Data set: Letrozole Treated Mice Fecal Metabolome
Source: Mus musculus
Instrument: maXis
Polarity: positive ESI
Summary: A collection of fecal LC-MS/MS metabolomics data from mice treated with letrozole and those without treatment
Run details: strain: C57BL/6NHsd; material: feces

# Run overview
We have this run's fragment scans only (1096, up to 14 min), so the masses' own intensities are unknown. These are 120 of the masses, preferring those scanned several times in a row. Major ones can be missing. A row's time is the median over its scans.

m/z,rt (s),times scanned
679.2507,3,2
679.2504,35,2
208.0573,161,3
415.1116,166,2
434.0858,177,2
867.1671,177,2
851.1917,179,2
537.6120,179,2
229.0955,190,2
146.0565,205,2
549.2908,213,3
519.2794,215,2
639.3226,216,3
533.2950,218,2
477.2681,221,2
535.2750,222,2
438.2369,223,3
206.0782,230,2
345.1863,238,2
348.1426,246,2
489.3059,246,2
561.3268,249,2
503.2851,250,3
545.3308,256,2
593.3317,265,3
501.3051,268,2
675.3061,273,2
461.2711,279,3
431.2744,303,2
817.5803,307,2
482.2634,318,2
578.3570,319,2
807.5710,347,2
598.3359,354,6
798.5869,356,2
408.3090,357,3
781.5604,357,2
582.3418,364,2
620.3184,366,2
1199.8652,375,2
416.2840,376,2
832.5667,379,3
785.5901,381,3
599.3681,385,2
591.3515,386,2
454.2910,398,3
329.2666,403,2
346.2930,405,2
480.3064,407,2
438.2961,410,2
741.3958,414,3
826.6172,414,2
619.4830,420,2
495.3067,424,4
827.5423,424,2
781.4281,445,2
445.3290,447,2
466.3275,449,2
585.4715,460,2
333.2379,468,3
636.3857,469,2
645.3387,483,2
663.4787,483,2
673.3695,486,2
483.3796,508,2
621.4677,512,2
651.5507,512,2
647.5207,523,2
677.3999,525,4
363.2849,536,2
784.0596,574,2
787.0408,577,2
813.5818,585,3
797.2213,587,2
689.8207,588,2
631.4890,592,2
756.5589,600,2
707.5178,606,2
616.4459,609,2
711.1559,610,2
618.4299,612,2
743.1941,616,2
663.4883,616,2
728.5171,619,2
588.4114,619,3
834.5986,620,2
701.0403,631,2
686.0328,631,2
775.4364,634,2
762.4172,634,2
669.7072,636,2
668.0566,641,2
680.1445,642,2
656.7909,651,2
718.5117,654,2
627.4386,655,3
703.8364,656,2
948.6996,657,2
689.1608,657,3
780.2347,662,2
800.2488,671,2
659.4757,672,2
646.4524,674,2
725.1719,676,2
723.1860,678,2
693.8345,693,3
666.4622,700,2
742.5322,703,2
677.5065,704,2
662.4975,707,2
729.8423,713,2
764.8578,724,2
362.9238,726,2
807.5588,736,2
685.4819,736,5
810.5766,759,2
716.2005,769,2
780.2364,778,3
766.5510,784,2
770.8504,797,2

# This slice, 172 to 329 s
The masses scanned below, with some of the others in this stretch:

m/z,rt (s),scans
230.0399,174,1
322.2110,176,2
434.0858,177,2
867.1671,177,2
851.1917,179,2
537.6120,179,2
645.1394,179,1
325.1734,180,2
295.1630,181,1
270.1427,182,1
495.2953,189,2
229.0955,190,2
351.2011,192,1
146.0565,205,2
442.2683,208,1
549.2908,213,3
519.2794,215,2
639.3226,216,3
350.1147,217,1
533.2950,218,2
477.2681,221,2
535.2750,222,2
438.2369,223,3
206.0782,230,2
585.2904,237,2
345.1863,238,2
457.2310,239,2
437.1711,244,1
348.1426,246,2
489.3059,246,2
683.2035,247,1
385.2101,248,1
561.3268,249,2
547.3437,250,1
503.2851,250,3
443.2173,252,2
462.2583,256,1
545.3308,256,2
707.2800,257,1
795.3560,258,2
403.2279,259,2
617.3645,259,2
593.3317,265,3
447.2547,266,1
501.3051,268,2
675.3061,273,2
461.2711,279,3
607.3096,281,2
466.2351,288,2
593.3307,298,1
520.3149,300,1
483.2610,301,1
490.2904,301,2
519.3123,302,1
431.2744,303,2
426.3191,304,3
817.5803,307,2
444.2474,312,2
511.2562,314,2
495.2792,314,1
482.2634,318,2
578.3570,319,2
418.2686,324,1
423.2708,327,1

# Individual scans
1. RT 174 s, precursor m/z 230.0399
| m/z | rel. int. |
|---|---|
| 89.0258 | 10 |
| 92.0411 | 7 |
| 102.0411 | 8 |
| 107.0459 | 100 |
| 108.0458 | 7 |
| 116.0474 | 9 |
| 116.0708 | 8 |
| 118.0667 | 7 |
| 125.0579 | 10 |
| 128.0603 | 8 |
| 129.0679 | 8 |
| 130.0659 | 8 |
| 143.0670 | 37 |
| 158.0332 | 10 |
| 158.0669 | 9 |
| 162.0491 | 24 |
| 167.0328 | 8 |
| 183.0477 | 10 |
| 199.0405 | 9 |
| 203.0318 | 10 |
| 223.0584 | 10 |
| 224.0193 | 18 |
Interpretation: Unassigned.

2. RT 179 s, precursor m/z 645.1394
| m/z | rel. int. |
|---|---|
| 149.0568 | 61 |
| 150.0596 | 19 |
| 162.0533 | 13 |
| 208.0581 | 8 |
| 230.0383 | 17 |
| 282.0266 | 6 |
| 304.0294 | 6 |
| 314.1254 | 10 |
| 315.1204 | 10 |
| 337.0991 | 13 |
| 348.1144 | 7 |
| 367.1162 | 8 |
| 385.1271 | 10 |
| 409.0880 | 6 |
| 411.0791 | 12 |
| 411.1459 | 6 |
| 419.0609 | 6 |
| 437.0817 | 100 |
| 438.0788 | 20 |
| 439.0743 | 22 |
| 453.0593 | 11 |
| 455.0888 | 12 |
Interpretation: Best ion formula, uncertain: C28H30NaO16+.

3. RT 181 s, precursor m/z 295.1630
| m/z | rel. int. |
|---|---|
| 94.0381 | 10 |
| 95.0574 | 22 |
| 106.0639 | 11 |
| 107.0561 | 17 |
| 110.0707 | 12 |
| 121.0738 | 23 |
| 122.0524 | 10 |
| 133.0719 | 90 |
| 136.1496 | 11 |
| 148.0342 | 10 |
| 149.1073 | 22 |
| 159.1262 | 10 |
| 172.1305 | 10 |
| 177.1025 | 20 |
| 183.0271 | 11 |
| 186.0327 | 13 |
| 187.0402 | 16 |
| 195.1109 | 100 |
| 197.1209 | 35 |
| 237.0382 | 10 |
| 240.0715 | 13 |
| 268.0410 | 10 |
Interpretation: Small ions: 106.0639 C7H8N+.

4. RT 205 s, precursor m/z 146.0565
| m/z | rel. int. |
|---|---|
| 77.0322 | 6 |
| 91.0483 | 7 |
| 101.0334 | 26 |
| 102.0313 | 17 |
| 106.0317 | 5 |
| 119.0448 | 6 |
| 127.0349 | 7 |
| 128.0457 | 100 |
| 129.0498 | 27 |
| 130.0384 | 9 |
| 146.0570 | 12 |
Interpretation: Losses from the precursor: H2O to 128.0457, CH3NO to 101.0334.

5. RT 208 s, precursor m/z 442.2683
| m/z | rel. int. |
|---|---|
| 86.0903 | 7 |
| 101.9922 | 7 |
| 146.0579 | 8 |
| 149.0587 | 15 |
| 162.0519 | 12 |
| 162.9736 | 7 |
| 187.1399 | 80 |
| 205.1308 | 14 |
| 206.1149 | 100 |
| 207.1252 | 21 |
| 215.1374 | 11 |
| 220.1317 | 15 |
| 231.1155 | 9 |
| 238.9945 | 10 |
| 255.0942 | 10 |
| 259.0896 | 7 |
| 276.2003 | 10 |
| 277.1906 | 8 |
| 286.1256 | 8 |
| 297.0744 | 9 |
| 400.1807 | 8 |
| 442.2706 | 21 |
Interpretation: C25H36N3O4+; most likely C25H35N3O4 as [M+H]+. No structure assigned. Class: Phenols. A better scan would help confirm this.
Possible structures for C25H35N3O4 [M+H]+ (probability): NCCCCN(CCCNC(=O)CCc1ccc(O)cc1)C(=O)CCc1ccc(O)cc1 (in silico) 15%; O=C(CCc1ccc(O)cc1)NCCCCNCCCNC(=O)CCc1ccc(O)cc1 (in silico) 5%; none of these 80%

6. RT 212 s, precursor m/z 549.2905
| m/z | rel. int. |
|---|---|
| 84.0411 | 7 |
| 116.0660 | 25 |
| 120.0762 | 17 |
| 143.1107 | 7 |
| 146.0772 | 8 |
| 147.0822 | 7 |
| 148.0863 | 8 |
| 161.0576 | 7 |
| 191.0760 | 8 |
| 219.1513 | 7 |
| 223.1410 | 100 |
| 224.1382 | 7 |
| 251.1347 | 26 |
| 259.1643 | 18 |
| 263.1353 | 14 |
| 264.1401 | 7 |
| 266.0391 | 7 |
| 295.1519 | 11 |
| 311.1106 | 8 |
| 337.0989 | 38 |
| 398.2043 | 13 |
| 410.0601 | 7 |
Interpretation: Best ion formula, uncertain: C27H41N4O8+. A better scan would help confirm this.

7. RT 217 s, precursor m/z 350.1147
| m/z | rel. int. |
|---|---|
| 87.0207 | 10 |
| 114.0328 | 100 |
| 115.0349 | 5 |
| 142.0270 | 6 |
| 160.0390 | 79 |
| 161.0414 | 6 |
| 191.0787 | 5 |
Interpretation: C16H20N3O4S+; most likely C16H19N3O4S as [M+H]+. No structure assigned.

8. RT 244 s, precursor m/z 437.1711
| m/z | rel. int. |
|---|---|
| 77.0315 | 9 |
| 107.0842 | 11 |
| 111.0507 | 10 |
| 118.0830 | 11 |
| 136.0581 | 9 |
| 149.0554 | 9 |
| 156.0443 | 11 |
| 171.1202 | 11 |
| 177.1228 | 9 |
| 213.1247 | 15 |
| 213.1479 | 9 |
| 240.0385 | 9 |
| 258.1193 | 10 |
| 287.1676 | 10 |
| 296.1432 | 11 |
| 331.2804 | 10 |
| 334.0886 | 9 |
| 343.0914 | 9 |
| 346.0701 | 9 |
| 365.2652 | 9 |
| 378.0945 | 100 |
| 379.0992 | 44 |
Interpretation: Losses from the precursor: C3H9N to 378.0945. Small ions: 107.0842 C8H11+.

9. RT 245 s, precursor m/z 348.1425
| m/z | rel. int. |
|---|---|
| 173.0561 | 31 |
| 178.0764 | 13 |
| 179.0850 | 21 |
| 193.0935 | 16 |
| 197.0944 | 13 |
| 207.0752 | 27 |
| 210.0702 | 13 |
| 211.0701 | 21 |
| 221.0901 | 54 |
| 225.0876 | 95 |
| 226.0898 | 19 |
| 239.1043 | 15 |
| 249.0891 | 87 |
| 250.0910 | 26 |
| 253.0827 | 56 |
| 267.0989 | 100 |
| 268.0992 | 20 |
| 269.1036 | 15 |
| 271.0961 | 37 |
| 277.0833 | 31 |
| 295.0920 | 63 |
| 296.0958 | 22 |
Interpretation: C18H22NO6+; most likely C18H18O6 as [M+NH4]+. No structure assigned.

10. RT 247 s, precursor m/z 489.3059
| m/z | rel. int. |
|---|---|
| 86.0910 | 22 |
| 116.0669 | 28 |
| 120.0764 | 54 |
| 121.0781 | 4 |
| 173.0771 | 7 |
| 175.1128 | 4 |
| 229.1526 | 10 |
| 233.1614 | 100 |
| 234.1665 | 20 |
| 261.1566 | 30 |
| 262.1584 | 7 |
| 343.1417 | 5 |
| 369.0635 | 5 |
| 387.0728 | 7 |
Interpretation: C26H41N4O5+; most likely C26H40N4O5 as [M+H]+. No structure assigned.

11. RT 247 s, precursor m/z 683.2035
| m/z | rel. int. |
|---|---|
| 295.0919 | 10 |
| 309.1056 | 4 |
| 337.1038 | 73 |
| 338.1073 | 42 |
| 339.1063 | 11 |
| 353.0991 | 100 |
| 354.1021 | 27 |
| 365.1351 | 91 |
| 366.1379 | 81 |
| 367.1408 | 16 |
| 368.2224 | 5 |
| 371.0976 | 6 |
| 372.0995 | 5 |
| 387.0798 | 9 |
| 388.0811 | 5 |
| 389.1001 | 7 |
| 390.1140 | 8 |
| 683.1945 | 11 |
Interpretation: Elutes with scan 9, and the two masses fit one molecule, C18H18O6, as [M+NH4]+ there and [2M+Na]+ here. That would make the ion C36H36NaO12+.

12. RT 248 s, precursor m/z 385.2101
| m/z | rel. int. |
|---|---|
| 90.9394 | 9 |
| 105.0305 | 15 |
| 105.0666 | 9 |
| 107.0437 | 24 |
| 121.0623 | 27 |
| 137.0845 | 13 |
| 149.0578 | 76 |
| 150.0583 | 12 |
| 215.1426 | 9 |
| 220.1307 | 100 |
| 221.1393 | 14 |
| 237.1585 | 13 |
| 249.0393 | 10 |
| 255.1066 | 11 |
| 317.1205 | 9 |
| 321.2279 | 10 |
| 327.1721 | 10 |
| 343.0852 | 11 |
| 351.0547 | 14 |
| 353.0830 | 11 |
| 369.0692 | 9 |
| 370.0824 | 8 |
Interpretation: Best ion formula, uncertain: C22H29N2O4+.

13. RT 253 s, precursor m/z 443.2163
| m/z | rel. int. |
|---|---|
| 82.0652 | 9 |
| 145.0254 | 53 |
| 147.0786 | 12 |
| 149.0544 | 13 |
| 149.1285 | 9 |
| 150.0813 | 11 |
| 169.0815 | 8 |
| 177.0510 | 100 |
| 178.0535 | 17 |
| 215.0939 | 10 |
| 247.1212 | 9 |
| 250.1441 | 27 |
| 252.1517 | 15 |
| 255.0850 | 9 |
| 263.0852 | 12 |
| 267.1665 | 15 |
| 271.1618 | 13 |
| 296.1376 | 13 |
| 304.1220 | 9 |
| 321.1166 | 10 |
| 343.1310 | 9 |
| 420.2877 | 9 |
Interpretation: Ion formula C24H31N2O6+; adduct and structure open. A better scan would help confirm this.

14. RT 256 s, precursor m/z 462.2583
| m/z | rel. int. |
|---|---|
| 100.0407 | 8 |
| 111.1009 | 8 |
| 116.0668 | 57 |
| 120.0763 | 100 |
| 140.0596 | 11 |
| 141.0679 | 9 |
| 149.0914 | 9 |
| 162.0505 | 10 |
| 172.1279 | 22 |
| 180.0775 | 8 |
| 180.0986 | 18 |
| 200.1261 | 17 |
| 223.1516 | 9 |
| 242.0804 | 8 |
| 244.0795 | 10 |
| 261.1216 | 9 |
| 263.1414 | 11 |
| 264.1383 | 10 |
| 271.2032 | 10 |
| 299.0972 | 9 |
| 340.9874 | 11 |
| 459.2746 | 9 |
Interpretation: Best ion formula, uncertain: C24H36N3O6+.
Possible structures for C24H35N3O6 [M+H]+ (probability): CC(C)CC(NC(=O)CC(C)O)C(=O)NC(Cc1ccccc1)C(=O)N1CCCC1C(=O)O (in silico) 11%; none of these 89%

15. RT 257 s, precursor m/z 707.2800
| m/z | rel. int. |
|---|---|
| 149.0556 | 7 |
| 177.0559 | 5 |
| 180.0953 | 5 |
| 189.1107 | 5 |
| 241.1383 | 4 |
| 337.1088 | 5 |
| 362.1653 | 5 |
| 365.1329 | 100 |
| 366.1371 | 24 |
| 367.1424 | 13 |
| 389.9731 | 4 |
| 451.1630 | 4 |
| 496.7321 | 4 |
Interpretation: Best ion formula, uncertain: C40H44NaO10+. Another ion of the same compound would help confirm this.

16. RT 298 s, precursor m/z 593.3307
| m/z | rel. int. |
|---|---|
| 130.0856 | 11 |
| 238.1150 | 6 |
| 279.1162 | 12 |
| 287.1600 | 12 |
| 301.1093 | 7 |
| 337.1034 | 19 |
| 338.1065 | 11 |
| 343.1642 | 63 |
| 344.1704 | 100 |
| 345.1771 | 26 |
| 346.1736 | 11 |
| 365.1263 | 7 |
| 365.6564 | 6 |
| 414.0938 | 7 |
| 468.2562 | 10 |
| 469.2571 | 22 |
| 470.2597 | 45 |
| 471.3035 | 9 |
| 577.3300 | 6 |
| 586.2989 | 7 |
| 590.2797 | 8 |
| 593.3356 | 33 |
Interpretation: C33H45N4O6+; most likely C33H44N4O6 as [M+H]+. No structure assigned.
Possible structures for C33H44N4O6 [M+H]+ (probability): Urobilinogen, CCC1=C(C)C(Cc2[nH]c(Cc3[nH]c(CC4NC(=O)C(C)=C4CC)c(C)c3CCC(=O)O)c(CCC(=O)O)c2C)NC1=O 46%; C=CC1=C(C)C(Cc2[nH]c(Cc3[nH]c(CC4NC(=O)C(C)C4CC)c(C)c3CCC(=O)O)c(CCC(=O)O)c2C)NC1=O 3%; none of these 51%

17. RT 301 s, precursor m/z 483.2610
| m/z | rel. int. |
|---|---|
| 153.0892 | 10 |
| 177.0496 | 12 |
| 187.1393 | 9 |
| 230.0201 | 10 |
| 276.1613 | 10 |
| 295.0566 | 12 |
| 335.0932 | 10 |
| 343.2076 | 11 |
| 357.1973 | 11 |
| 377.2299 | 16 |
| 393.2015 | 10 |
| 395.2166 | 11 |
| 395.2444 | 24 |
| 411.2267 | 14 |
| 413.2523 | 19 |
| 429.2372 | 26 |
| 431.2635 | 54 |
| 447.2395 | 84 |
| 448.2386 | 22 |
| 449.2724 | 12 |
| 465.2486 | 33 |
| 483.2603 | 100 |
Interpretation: Losses from the precursor: H2O to 465.2486. Ranked ion formulas (unconfirmed): C23H39N4O5S+, score 0.12.

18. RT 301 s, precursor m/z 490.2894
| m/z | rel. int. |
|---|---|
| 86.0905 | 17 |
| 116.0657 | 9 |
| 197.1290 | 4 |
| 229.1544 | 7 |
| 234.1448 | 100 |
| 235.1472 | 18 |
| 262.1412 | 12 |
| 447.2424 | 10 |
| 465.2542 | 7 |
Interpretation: C26H40N3O6+; most likely C26H39N3O6 as [M+H]+. No structure assigned. A better scan would help confirm this.

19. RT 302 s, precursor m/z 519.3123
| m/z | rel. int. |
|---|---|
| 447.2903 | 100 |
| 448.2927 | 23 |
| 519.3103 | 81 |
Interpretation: C24H48NaO10+; most likely C24H48O10 as [M+Na]+. No structure assigned. A better scan would help confirm this.
Possible structures for C24H48O10 [M+Na]+ (probability): CC(O)COC(C)COC(C)COC(C)COC(C)COC(C)COC(C)COCCC(=O)O 16%; CC(O)COC(C)COC(C)COC(C)COC(C)COC(C)COC(C)COC(C)C(=O)O (in silico) 3%; none of these 81%

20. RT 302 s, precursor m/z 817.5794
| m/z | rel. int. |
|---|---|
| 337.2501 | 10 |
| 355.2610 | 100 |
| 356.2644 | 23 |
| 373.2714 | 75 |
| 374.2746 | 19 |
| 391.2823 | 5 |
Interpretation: Ion formula C48H81O10+; adduct and structure open.

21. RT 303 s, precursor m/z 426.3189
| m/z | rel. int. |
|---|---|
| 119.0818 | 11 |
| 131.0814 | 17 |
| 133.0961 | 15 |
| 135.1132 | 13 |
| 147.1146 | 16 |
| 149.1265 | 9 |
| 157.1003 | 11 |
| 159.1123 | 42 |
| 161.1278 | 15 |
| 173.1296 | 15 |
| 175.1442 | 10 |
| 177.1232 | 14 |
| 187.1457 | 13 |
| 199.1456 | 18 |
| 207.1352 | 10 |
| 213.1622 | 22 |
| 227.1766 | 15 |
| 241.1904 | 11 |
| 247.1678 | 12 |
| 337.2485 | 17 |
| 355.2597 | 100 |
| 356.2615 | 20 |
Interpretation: Tentatively cholic acid, CC(CCC(=O)O)C1CCC2C3C(O)CC4CC(O)CCC4(C)C3CC(O)C12C or a related isomer (C24H40O5, [M+NH4]+).

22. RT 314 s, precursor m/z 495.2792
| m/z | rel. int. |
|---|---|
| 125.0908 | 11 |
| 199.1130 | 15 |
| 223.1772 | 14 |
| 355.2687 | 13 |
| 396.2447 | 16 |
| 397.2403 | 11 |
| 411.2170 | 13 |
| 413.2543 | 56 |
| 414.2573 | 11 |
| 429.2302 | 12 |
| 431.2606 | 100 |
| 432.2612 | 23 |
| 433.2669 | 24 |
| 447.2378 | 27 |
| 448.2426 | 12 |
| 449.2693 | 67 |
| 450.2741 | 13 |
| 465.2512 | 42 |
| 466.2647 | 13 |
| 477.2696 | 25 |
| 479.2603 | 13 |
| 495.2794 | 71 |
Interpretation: Losses from the precursor: CH2O2 to 449.2693, CH2O2 + H2O to 431.2606.

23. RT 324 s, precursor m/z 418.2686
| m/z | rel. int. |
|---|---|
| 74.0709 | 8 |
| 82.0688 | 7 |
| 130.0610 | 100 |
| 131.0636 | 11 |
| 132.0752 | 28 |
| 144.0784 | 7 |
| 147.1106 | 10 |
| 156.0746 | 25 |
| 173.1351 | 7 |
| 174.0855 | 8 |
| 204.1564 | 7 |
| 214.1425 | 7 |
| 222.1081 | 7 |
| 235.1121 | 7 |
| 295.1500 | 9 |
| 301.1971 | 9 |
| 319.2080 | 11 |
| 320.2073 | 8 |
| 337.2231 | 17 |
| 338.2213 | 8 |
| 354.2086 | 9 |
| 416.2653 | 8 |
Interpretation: Small ions: 156.0746 C6H10N3O2+, 147.1106 C6H15N2O2+, 74.0709 C2H8N3+. Ranked ion formulas (unconfirmed): C23H36N3O4+, score 0.13.

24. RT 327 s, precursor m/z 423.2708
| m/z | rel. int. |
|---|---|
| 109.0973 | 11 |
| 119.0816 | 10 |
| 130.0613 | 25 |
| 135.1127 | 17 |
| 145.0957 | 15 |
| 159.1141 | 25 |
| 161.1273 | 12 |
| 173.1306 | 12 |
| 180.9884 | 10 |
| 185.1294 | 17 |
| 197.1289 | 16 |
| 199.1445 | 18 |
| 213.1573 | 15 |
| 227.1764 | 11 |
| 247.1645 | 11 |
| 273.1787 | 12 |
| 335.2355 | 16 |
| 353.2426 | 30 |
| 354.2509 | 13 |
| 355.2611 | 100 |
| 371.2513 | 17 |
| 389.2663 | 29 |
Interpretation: Ion formula C24H39O6+; adduct and structure open.

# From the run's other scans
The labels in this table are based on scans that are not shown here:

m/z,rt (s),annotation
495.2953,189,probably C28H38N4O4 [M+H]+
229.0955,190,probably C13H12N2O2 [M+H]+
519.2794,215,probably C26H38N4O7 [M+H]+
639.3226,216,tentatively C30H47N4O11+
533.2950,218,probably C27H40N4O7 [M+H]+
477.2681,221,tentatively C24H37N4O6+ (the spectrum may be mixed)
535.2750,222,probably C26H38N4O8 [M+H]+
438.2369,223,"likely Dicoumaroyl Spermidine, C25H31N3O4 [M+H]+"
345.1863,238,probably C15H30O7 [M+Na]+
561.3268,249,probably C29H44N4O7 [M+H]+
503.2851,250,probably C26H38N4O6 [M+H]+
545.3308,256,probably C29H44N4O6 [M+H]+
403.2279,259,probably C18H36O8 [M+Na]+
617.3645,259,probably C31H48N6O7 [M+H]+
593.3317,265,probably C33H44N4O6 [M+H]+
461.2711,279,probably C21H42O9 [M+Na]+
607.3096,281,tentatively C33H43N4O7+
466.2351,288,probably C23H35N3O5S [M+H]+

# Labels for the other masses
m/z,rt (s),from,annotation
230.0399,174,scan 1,unlabelled
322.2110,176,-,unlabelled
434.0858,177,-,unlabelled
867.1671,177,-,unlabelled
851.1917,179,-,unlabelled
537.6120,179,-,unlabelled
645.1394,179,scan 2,tentatively C28H30NaO16+
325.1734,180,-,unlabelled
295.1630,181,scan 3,unlabelled
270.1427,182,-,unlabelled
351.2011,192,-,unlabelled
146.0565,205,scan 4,unlabelled
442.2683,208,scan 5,probably C25H35N3O4 [M+H]+
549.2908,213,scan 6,tentatively C27H41N4O8+
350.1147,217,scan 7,probably C16H19N3O4S [M+H]+
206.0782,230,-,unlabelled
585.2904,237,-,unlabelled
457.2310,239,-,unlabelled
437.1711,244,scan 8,unlabelled
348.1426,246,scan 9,probably C18H18O6 [M+NH4]+
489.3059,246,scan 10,probably C26H40N4O5 [M+H]+
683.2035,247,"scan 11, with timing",probably [2M+Na]+ of the molecule that gives 348.1426 (C18H18O6)
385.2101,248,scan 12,tentatively C22H29N2O4+
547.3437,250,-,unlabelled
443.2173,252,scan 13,probably C24H31N2O6+
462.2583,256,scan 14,tentatively C24H36N3O6+
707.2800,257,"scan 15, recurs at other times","tentatively C40H44NaO10+ (perhaps background, or a peak's tail)"
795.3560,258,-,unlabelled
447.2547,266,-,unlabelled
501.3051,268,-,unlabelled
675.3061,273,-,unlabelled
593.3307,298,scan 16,probably C33H44N4O6 [M+H]+
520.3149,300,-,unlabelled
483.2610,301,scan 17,unlabelled
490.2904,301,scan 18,probably C26H39N3O6 [M+H]+
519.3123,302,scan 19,probably C24H48O10 [M+Na]+
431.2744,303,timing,probably [M+Na]+ of the molecule that gives 426.3191 (tentatively cholic acid or an isomer)
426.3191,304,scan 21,"tentatively cholic acid or an isomer, C24H40O5 [M+NH4]+"
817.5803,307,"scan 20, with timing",probably [2M+H]+ of the molecule that gives 426.3191 (tentatively cholic acid or an isomer)
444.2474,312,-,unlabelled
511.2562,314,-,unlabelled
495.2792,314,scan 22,unlabelled
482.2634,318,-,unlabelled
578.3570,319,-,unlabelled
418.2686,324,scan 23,unlabelled
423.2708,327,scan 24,probably C24H39O6+

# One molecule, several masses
- At 246 s, 2 masses probably come from one molecule, C18H18O6: 348.1426 [M+NH4]+ and 683.2035 [2M+Na]+.
- At 304 s, 3 masses probably come from one molecule, tentatively cholic acid or an isomer (C24H40O5): 426.3191 [M+NH4]+, 431.2744 [M+Na]+ and 817.5803 [2M+H]+.